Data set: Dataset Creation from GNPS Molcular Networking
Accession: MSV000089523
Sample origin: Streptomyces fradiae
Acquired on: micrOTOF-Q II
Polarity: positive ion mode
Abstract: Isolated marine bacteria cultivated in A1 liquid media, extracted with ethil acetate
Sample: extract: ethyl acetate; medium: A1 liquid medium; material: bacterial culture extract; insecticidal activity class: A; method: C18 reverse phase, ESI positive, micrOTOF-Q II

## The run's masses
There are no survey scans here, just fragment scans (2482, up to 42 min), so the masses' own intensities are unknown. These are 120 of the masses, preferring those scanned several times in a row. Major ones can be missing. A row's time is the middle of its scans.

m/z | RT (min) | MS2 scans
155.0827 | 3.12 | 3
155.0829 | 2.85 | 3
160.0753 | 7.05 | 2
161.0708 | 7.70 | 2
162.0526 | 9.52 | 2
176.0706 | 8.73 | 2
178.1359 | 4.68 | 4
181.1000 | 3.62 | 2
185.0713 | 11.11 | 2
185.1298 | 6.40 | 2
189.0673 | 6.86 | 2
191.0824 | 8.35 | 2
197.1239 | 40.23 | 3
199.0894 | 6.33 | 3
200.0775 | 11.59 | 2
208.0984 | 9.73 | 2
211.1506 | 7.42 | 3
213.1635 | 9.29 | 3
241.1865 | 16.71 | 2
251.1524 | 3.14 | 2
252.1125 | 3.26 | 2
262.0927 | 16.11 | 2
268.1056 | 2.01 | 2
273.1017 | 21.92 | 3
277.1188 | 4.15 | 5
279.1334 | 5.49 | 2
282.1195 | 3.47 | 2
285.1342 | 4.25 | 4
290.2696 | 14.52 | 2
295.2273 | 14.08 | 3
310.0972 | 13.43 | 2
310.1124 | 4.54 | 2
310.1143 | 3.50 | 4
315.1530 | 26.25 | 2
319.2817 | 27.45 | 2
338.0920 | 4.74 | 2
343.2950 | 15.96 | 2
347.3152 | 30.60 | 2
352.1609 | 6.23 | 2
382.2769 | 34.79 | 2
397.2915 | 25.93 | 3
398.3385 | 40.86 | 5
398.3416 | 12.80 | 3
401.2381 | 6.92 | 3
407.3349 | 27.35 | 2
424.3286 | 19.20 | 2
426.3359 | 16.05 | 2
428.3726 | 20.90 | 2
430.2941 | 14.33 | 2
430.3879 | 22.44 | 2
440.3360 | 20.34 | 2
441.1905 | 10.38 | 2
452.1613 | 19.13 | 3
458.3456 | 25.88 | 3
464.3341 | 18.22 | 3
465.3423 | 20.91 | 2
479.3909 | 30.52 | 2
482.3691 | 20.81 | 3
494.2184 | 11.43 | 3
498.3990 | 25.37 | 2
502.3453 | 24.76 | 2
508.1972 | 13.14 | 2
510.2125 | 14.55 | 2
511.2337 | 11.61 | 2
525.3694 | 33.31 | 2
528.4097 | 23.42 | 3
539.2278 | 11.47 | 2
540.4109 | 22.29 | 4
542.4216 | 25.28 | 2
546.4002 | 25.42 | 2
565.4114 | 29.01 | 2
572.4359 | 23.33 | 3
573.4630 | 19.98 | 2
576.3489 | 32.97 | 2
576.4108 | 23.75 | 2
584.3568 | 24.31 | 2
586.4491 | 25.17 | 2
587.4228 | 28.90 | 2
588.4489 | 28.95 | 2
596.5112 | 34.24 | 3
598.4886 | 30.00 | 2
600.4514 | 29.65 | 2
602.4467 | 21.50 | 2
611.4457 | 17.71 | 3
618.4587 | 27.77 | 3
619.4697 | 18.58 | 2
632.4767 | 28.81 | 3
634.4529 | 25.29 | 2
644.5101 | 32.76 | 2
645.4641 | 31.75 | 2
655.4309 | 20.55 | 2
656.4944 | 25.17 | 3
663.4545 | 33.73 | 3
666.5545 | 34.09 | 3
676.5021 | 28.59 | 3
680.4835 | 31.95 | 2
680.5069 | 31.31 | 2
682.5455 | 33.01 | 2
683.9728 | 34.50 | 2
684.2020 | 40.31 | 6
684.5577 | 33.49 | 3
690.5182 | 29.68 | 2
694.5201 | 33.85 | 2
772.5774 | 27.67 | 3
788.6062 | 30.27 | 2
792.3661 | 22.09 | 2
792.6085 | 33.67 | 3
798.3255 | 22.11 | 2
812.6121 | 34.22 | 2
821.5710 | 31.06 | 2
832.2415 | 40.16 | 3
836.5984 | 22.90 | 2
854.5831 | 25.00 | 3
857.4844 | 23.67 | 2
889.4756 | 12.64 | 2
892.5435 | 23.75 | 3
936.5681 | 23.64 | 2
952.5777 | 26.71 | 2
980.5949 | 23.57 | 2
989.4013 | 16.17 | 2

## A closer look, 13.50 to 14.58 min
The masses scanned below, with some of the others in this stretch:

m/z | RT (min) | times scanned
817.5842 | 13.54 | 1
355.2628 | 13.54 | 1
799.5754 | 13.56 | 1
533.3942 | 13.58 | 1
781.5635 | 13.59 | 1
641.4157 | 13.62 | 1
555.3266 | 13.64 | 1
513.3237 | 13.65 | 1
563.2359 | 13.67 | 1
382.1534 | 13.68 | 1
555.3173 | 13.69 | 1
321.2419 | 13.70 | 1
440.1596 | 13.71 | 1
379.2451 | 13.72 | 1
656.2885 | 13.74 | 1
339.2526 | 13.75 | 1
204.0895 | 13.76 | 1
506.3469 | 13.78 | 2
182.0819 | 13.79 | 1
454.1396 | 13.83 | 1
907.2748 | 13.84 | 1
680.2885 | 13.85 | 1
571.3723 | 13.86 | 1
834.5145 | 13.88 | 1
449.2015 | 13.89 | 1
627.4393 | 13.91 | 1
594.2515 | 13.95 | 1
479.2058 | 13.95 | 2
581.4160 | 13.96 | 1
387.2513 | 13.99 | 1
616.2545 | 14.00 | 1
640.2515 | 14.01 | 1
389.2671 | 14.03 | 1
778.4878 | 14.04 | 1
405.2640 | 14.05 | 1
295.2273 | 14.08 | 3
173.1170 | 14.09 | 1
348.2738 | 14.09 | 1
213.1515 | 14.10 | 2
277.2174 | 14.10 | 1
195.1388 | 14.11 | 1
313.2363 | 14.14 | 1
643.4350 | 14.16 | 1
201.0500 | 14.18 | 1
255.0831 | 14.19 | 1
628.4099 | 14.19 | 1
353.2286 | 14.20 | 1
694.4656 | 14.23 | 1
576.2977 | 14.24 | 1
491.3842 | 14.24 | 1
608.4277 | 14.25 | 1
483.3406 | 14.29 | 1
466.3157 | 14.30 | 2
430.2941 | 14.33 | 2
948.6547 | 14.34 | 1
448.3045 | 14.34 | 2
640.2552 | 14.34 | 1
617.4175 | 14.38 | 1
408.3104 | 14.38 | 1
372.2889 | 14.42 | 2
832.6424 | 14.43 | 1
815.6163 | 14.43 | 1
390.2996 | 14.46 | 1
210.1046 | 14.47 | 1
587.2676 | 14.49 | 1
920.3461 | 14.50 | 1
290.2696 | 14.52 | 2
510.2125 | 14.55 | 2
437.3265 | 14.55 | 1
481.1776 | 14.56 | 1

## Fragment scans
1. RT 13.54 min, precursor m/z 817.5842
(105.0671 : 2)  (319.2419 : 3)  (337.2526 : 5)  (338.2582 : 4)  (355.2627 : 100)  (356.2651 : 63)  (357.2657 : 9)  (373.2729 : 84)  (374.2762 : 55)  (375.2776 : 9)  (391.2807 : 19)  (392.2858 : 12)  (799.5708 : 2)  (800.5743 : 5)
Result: Ion formula C48H81O10+; adduct and structure open.
Peak assignments:
  391.2807 = C24H39O4+
  373.2729 = C24H37O3+
  355.2627 = C24H35O2+
  337.2526 = C24H33O+

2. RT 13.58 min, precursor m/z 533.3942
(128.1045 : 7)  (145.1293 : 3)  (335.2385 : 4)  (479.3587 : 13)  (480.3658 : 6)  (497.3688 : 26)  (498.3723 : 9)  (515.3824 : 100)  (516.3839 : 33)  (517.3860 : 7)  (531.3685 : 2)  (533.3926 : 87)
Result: Likely formula C31H52N2O5 ([M+H]+, ion C31H53N2O5+). Likely class: Steroids and steroid derivatives.
Chance of each structure for C31H52N2O5 [M+H]+:
  0.19 CC(=O)NCCCCCNC(=O)CCC(C)C1CCC2C3C(=O)CC4CC(O)CCC4(C)C3CC(O)C12C (in silico)
  0.81 something else
Peak assignments:
  533.3926 = precursor
  515.3824 = C31H51N2O4+ loss of H2O
  497.3688 = C31H49N2O3+ loss of 2 H2O
  480.3658 = C28H50NO5+ loss of C3H3N
  479.3587 = C31H47N2O2+ loss of 3 H2O

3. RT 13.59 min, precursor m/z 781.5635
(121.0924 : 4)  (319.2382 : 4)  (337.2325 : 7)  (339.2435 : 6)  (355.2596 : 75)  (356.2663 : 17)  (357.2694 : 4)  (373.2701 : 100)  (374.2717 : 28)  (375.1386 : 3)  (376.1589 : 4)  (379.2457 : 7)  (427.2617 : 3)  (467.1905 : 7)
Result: Ion formula C48H77O8+; adduct and structure open.
Peak assignments:
  379.2457 = C22H35O5+
  373.2701 = C24H37O3+
  355.2596 = C24H35O2+
  337.2325 = C20H33O4+

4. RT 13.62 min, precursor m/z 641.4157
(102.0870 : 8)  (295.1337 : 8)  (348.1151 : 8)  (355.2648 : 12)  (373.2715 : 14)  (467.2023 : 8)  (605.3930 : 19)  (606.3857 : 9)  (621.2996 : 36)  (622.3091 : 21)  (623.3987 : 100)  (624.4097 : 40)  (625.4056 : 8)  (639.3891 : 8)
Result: Neutral losses: H2O to 623.3987, 2 H2O to 605.3930. Formula: undetermined. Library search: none.

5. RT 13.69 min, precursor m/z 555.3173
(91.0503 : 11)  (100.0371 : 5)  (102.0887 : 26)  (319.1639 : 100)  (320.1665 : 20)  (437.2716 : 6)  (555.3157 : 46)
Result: Ranked ion formulas (unconfirmed): C30H43N4O6+, score 0.15. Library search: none.

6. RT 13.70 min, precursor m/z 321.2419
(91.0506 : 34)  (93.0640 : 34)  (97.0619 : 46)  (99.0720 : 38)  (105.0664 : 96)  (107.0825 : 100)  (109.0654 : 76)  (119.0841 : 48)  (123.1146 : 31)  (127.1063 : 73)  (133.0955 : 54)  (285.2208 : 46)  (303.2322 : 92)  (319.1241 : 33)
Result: Tentative composition C20H33O3+. Some main peaks are unassigned, so the spectrum may be mixed.

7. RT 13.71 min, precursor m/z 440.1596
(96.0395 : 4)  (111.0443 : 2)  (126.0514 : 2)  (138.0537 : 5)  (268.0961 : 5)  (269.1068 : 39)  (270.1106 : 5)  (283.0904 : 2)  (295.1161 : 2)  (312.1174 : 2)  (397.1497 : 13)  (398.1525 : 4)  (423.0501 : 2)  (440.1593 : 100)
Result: [M+H]+ of C26H21N3O4; best candidate, uncertain: Lestaurtinib, CC12OC(CC1(O)CO)n1c3ccccc3c3c4c(c5c6ccccc6n2c5c31)CNC4=O.
Chance of each structure for C26H21N3O4 [M+H]+:
  0.58 Lestaurtinib, CC12OC(CC1(O)CO)n1c3ccccc3c3c4c(c5c6ccccc6n2c5c31)CNC4=O
  0.09 CC12OCC(n3c4ccccc4c4c5c(c6c7ccccc7n1c6c43)CNC5=O)C2(O)CO
  0.04 CC12OC(CC(O)C1O)n1c3ccccc3c3c4c(c5c6ccccc6n2c5c31)CNC4=O
  0.04 O=C1NCc2c1c1c3ccccc3n3c1c1c2c2ccccc2n1C1OC3CC1(O)CCO
  0.25 something else
Peak assignments:
  440.1593 = precursor
  397.1497 = C25H21N2O3+ loss of HNCO
  269.1068 = C19H13N2+ loss of C7H9NO4
  268.0961 = C16H14NO3+ loss of C10H8N2O
  138.0537 = C7H8NO2+
  111.0443 = C6H7O2+

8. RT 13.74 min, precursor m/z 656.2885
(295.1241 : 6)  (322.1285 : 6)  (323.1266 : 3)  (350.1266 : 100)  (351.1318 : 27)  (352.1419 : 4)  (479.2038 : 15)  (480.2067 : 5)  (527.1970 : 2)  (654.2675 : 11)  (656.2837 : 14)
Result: Ranked ion formulas (unconfirmed): C31H46NO14+, score 0.14; C38H42NO9+, score 0.10. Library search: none.

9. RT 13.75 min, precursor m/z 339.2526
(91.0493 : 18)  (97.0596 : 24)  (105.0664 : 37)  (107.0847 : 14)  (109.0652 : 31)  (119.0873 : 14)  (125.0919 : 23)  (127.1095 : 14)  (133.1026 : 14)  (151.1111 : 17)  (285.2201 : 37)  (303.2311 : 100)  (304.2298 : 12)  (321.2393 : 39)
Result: Likely formula C20H34O4 ([M+H]+, ion C20H35O4+).
Peak assignments:
  321.2393 = C20H33O3+ loss of H2O
  303.2311 = C20H31O2+ loss of 2 H2O
  285.2201 = C20H29O+ loss of 3 H2O
  151.1111 = C10H15O+ loss of C10H20O3
  127.1095 = C8H15O+
  109.0652 = C7H9O+
  107.0847 = C8H11+

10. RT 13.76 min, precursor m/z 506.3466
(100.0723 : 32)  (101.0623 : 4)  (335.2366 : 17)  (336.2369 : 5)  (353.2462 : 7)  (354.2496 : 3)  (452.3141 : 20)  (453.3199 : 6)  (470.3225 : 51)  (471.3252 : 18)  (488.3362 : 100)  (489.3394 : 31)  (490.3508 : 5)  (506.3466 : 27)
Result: Likely formula C29H47NO6 ([M+H]+, ion C29H48NO6+).
Peak assignments:
  506.3466 = precursor
  488.3362 = C29H46NO5+ loss of H2O
  470.3225 = C29H44NO4+ loss of 2 H2O
  452.3141 = C29H42NO3+ loss of 3 H2O
  336.2369 = C16H34NO6+ loss of C13H14

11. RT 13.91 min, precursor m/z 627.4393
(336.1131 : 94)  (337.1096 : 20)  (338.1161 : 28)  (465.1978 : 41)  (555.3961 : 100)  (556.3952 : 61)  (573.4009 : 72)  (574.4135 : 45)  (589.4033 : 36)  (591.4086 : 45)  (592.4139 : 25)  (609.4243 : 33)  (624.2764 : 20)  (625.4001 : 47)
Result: Neutral losses: H2O to 609.4243, 3 H2O to 573.4009. Formula: undetermined. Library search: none.

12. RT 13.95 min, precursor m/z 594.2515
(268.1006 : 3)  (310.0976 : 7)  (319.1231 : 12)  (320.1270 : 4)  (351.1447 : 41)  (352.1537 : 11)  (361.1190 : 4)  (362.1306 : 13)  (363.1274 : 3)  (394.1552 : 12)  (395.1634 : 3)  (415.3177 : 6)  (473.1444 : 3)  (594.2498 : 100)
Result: Ranked ion formulas (unconfirmed): C24H40N3O14+, score 0.10. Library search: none.

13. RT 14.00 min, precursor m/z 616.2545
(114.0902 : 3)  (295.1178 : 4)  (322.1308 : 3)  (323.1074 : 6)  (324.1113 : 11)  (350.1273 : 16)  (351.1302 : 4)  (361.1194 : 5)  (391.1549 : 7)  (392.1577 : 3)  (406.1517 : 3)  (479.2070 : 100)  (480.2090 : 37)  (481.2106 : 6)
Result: Ranked ion formulas (unconfirmed): C35H38NO9+, score 0.11. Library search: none.

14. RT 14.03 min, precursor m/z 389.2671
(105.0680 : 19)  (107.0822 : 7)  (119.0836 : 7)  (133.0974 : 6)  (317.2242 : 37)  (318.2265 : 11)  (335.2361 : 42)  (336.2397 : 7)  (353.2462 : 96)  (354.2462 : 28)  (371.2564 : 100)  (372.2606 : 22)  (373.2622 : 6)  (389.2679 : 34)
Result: Ion formula C24H37O4+; adduct and structure open.
Peak assignments:
  389.2679 = precursor
  371.2564 = C24H35O3+ loss of H2O
  353.2462 = C24H33O2+ loss of 2 H2O
  335.2361 = C24H31O+ loss of 3 H2O
  317.2242 = C24H29+
  119.0836 = C9H11+
  105.0680 = C8H9+

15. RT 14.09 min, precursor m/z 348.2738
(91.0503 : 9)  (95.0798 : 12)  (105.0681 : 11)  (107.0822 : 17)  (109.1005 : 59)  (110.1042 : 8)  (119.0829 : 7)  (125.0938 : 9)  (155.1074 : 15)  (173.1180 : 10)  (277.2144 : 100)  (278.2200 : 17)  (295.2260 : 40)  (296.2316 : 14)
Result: Likely formula C18H34O5 ([M+NH4]+, ion C18H38NO5+).
Peak assignments:
  295.2260 = C18H31O3+ loss of 2 H2O + NH3
  277.2144 = C18H29O2+
  173.1180 = C9H17O3+ loss of C9H21NO2
  155.1074 = C9H15O2+
  125.0938 = C8H13O+
  109.1005 = C8H13+
  105.0681 = C8H9+

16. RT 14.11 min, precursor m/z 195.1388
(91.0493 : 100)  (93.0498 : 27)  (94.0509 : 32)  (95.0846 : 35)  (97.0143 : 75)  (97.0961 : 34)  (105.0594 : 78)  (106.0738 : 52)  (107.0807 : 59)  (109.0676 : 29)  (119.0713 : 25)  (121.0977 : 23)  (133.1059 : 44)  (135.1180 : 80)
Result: Neutral losses: C2H4O2 to 135.1180. By mass alone: 135.1180 C10H15+. Formula: undetermined. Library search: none.

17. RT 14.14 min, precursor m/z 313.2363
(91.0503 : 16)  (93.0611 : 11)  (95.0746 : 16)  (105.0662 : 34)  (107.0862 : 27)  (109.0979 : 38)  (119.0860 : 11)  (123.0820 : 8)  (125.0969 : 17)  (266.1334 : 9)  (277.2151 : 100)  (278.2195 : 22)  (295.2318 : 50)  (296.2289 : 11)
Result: Appears at about the same time as scan 15, and the two masses fit one molecule, C18H34O5, as [M+NH4]+ there and [M+H-H2O]+ here. The ion is then C18H33O4+.

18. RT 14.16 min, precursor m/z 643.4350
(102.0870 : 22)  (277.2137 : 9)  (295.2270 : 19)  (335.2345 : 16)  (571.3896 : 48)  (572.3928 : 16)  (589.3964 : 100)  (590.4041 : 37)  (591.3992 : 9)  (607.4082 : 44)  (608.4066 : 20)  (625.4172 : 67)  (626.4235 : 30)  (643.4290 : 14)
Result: Neutral losses: H2O to 625.4172, 2 H2O to 607.4082, 3 H2O to 589.3964. Formula: undetermined. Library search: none.

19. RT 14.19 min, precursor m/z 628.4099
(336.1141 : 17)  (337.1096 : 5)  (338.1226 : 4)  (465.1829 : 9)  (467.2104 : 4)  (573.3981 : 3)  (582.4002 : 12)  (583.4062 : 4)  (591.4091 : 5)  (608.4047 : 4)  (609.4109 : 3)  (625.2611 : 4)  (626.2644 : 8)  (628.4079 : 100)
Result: Neutral losses: HF to 608.4047, CH2O2 to 582.4002. Formula: undetermined. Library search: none.

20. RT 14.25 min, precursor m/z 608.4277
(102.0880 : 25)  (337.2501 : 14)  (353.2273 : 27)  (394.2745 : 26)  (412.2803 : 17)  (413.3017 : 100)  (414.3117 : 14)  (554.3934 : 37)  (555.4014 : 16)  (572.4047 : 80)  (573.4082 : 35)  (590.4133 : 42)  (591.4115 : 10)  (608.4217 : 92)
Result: Neutral losses: H2O to 590.4133, 2 H2O to 572.4047, 3 H2O to 554.3934. Ranked ion formulas (unconfirmed): C38H58NO5+, score 0.62; C33H58N3O7+, score 0.38. Assuming C38H58NO5+: assigned product ions: 590.4133 C38H56NO4+, 572.4047 C38H54NO3+, 555.4014 C35H55O5+, 554.3934 C38H52NO2+, 414.3117 C30H40N+, 413.3017 C27H41O3+, 412.2803 C26H38NO3+, 394.2745 C26H36NO2+, 353.2273 C20H33O5+, 337.2501 C24H33O+. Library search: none.

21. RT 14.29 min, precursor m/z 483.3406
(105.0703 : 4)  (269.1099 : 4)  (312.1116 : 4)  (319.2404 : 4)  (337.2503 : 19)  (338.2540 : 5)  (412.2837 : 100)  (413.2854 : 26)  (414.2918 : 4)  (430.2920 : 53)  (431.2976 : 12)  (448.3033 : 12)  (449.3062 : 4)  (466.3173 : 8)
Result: [M+NH4]+ of C26H43NO6: glycocholic acid, CC(CCC(=O)NCC(=O)O)C1CCC2C3C(O)CC4CC(O)CCC4(C)C3CC(O)C12C, or an isomer much like it. Likely class: Steroids and steroid derivatives.
Chance of each structure for C26H43NO6 [M+NH4]+:
  0.36 glycocholic acid, CC(CCC(=O)NCC(=O)O)C1CCC2C3C(O)CC4CC(O)CCC4(C)C3CC(O)C12C
  0.15 CC(CCC(=O)NCC(=O)O)C1CCC2C3(O)CCC4CC(O)CCC4(C)C3CC(O)C12C
  0.13 glycohyocholic acid, CC(CCC(=O)NCC(=O)O)C1CCC2C3C(O)C(O)C4CC(O)CCC4(C)C3CCC12C
  0.12 CC(CCC(=O)NCC(=O)O)C1CCC2C3CC(O)C4CC(O)CCC4(C)C3CC(O)C12C
  0.24 something else
Peak assignments:
  466.3173 = C26H44NO6+ loss of NH3
  448.3033 = C26H42NO5+ loss of H2O + NH3
  430.2920 = C26H40NO4+ loss of 2 H2O + NH3
  412.2837 = C26H38NO3+
  319.2404 = C24H31+
  105.0703 = C8H9+

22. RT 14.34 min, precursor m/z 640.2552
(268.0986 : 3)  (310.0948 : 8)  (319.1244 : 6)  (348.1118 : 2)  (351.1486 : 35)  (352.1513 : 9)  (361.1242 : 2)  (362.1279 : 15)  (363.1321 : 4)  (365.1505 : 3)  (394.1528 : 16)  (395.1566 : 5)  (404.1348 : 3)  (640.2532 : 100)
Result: Ranked ion formulas (unconfirmed): C37H38NO9+, score 0.09. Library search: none.

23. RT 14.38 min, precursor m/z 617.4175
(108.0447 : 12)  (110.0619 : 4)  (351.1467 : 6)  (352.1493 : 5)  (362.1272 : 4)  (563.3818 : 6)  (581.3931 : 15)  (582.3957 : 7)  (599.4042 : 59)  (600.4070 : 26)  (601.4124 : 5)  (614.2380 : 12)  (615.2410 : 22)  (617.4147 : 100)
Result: Neutral losses: H2O to 599.4042, 2 H2O to 581.3931. Formula: undetermined. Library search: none.

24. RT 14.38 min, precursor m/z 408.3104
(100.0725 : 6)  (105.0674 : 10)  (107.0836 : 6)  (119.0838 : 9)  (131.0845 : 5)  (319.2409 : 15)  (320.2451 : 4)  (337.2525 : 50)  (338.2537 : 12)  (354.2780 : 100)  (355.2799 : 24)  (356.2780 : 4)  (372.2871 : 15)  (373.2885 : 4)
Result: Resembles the [M+H]+ spectrum of a known compound (CC(CCC(=O)OCCN)C1CCC2C3C(O)CC4CC(O)CCC4(C)C3CC(O)C12C, m/z 452.3370); the precursor differs by -C2H4O. Formula C24H41NO4, [M+H]+. The formula is firmer than the structure.
Peak assignments:
  354.2780 = C24H36NO+ loss of 3 H2O
  337.2525 = C24H33O+
  319.2409 = C24H31+
  131.0845 = C10H11+
  119.0838 = C9H11+
  107.0836 = C8H11+

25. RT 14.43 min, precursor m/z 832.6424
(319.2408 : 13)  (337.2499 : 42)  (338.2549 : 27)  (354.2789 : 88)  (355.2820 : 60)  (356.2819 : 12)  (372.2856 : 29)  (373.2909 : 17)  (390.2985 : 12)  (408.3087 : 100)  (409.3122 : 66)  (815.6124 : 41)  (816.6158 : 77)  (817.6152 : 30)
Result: Comes out with scan 24, and the two masses fit one molecule, C24H41NO4, as [M+H]+ there and [2M+NH4]+ here. That would make the ion C48H86N3O8+.
Peak assignments:
  815.6124 = C48H83N2O8+ loss of NH3
  355.2820 = C21H39O4+
  354.2789 = C24H36NO+
  319.2408 = C24H31+

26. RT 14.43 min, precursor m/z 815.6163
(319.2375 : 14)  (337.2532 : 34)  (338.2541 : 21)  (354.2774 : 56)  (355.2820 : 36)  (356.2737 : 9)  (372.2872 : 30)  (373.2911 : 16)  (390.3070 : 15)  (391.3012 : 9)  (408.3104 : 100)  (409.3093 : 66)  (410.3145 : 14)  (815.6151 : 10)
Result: Appears at about the same time as scan 24, and the two masses fit one molecule, C24H41NO4, as [M+H]+ there and [2M+H]+ here. The ion is then C48H83N2O8+.
Peak assignments:
  815.6151 = precursor
  408.3104 = C24H42NO4+
  372.2872 = C24H38NO2+
  356.2737 = C20H38NO4+
  355.2820 = C21H39O4+
  354.2774 = C24H36NO+
  338.2541 = C16H36NO6+

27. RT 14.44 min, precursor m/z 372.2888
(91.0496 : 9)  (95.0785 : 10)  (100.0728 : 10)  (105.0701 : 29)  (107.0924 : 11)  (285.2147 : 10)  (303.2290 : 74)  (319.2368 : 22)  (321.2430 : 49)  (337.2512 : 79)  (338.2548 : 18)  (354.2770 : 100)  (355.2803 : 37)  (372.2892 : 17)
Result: Comes out with scan 24, and together they fit one molecule, C24H41NO4, as [M+H]+ there and [M+H-2H2O]+ here. So this ion is probably C24H38NO2+.
Peak assignments:
  372.2892 = precursor
  354.2770 = C24H36NO+ loss of H2O
  337.2512 = C24H33O+ loss of H2O + NH3
  319.2368 = C24H31+ loss of 2 H2O + NH3
  303.2290 = C20H31O2+ loss of C4H7N
  105.0701 = C8H9+

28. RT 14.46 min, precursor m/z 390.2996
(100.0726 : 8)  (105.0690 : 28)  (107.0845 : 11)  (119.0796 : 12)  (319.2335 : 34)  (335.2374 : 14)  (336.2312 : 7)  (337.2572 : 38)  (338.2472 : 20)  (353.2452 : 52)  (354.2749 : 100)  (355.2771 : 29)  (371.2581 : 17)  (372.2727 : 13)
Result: Ion formula C24H40NO3+; adduct and structure open.
Chance of each structure:
  0.20 CC(CCC(N)=O)C1CCC2C3C(O)CC4CC(O)CCC4(C)C3CC(O)C12C as [M+H-H2O]+
  0.09 CC(CCC(N)=O)C1CCC2C3C(=O)CC4CC(O)CCC4(C)C3CCC12C as [M+H]+
  0.71 something else
Peak assignments:
  354.2749 = C24H36NO+ loss of 2 H2O
  338.2472 = C23H32NO+
  107.0845 = C8H11+
  105.0690 = C8H9+

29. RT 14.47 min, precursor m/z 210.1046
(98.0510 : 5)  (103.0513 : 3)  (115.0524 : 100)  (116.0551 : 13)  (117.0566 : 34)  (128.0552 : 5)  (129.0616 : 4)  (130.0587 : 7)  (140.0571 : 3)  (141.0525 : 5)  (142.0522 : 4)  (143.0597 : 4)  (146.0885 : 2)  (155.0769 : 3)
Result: Ranked ion formulas (unconfirmed): C10H13FN3O+, score 0.23; C12H17ClN+, score 0.12; C13H12N3+, score 0.10. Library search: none.

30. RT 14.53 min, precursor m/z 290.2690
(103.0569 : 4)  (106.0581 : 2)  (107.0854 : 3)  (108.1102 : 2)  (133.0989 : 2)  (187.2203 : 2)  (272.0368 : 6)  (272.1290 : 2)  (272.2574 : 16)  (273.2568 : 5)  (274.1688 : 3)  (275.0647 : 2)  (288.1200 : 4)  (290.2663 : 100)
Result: Neutral losses: H2O to 272.2574. Formula: undetermined. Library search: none.

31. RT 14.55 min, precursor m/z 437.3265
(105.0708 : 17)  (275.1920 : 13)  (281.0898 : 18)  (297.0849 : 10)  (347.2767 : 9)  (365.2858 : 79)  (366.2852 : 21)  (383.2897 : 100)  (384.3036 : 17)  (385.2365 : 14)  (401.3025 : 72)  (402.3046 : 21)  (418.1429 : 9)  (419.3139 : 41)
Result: Likely formula C26H44O5 ([M+H]+, ion C26H45O5+).
Chance of each structure for C26H44O5 [M+H]+:
  0.19 CC(CCCCC(=O)O)C1CCC2C3C(O)C(O)C4CC(O)CCC4(C)C3CCC12C
  0.11 CCC1C(O)C2C3CCC(C(C)CCC(=O)O)C3(C)CC(O)C2C2(C)CCC(O)CC12
  0.07 CC(CC(C)C1CCC2C3C(O)C(C)C4CC(O)CCC4(C)C3CC(O)C12C)C(=O)O
  0.07 CCC1C(O)C2C(CC(O)C3(C)C(C(C)CCC(=O)O)CCC23)C2(C)CCC(O)CC12
  0.04 CCOC(=O)CCC(C)C1CCC2C3C(O)C(O)C4CC(O)CCC4(C)C3CCC12C
  0.52 something else
Peak assignments:
  419.3139 = C26H43O4+ loss of H2O
  401.3025 = C26H41O3+ loss of 2 H2O
  383.2897 = C26H39O2+ loss of 3 H2O
  365.2858 = C26H37O+
  347.2767 = C19H39O5+ loss of C7H6
  105.0708 = C8H9+

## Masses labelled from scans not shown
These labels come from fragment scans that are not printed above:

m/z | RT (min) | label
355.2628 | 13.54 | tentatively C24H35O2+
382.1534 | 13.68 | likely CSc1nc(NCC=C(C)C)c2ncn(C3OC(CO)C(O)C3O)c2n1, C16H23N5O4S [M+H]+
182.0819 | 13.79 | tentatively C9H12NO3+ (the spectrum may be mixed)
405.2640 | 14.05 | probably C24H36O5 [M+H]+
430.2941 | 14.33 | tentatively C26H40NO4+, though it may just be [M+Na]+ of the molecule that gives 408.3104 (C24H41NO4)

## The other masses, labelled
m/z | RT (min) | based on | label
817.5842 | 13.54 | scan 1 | C48H81O10+
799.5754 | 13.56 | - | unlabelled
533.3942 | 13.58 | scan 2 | probably C31H52N2O5 [M+H]+
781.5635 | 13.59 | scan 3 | C48H77O8+
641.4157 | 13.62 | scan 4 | unlabelled
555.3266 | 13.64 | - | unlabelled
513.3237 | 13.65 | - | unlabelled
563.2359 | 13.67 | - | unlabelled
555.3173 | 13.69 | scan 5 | unlabelled
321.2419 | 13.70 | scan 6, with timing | probably [M+H-H2O]+ of the molecule that gives 339.2526 (C20H34O4)
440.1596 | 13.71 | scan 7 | tentatively Lestaurtinib, C26H21N3O4 [M+H]+
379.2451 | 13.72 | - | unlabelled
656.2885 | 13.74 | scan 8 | unlabelled
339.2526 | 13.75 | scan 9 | probably C20H34O4 [M+H]+
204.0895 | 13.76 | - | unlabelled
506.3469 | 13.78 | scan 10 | probably C29H47NO6 [M+H]+
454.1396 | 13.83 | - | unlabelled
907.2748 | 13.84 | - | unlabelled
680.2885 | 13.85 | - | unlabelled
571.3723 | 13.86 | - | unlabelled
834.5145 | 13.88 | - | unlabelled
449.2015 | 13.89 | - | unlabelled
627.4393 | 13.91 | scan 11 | unlabelled
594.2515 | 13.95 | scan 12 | unlabelled
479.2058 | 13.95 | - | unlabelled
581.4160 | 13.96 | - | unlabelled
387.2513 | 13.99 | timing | probably [M+H-H2O]+ of the molecule that gives 405.2640 (C24H36O5)
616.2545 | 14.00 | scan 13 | unlabelled
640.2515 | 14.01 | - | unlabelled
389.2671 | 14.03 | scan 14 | C24H37O4+
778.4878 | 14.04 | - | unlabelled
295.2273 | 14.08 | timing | probably [M+H-H2O]+ of the molecule that gives 313.2363 (C18H32O4)
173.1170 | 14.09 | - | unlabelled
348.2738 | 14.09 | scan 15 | probably C18H34O5 [M+NH4]+
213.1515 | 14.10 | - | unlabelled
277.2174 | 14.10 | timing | probably [M+H-2H2O]+ of the molecule that gives 313.2363 (C18H32O4)
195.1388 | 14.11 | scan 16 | unlabelled
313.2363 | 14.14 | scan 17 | probably C18H32O4 [M+H]+ (the spectrum may be mixed)
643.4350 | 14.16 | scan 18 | unlabelled
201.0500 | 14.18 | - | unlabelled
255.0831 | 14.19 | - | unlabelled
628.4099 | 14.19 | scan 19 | unlabelled
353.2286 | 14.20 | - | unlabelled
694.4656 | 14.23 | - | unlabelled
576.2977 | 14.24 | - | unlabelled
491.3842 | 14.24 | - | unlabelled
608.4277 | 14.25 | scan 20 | unlabelled
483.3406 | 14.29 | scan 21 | glycocholic acid or an isomer, C26H43NO6 [M+NH4]+
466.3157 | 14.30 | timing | probably [M+H]+ of the molecule that gives 483.3406 (glycocholic acid or an isomer)
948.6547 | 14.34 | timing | probably [2M+NH4]+ of the molecule that gives 483.3406 (glycocholic acid or an isomer)
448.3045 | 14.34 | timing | probably [M+H-H2O]+ of the molecule that gives 483.3406 (glycocholic acid or an isomer)
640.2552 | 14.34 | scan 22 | unlabelled
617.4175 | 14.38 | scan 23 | unlabelled
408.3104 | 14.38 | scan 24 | probably C24H41NO4 [M+H]+
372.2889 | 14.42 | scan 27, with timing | probably [M+H-2H2O]+ of the molecule that gives 408.3104 (C24H41NO4)
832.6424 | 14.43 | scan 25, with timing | probably [2M+NH4]+ of the molecule that gives 408.3104 (C24H41NO4)
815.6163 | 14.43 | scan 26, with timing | probably [2M+H]+ of the molecule that gives 408.3104 (C24H41NO4)
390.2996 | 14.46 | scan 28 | C24H40NO3+
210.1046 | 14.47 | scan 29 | unlabelled
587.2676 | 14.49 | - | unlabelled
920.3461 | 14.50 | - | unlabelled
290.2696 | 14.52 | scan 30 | unlabelled
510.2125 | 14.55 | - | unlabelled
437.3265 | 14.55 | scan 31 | probably C26H44O5 [M+H]+
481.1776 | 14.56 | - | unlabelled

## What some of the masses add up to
- At 13.75 min, 2 masses probably come from one molecule, C20H34O4: 339.2526 [M+H]+ and 321.2419 [M+H-H2O]+.
- At 14.05 min, 2 masses probably come from one molecule, C24H36O5: 405.2640 [M+H]+ and 387.2513 [M+H-H2O]+.
- At 14.14 min, 3 masses probably come from one molecule, C18H32O4: 313.2363 [M+H]+, 295.2273 [M+H-H2O]+ and 277.2174 [M+H-2H2O]+.
- At 14.29 min, 4 masses probably come from one molecule, glycocholic acid or an isomer (C26H43NO6): 483.3406 [M+NH4]+, 466.3157 [M+H]+, 448.3045 [M+H-H2O]+ and 948.6547 [2M+NH4]+.
- At 14.38 min, 4 masses probably come from one molecule, C24H41NO4: 408.3104 [M+H]+, 372.2889 [M+H-2H2O]+, 815.6163 [2M+H]+ and 832.6424 [2M+NH4]+.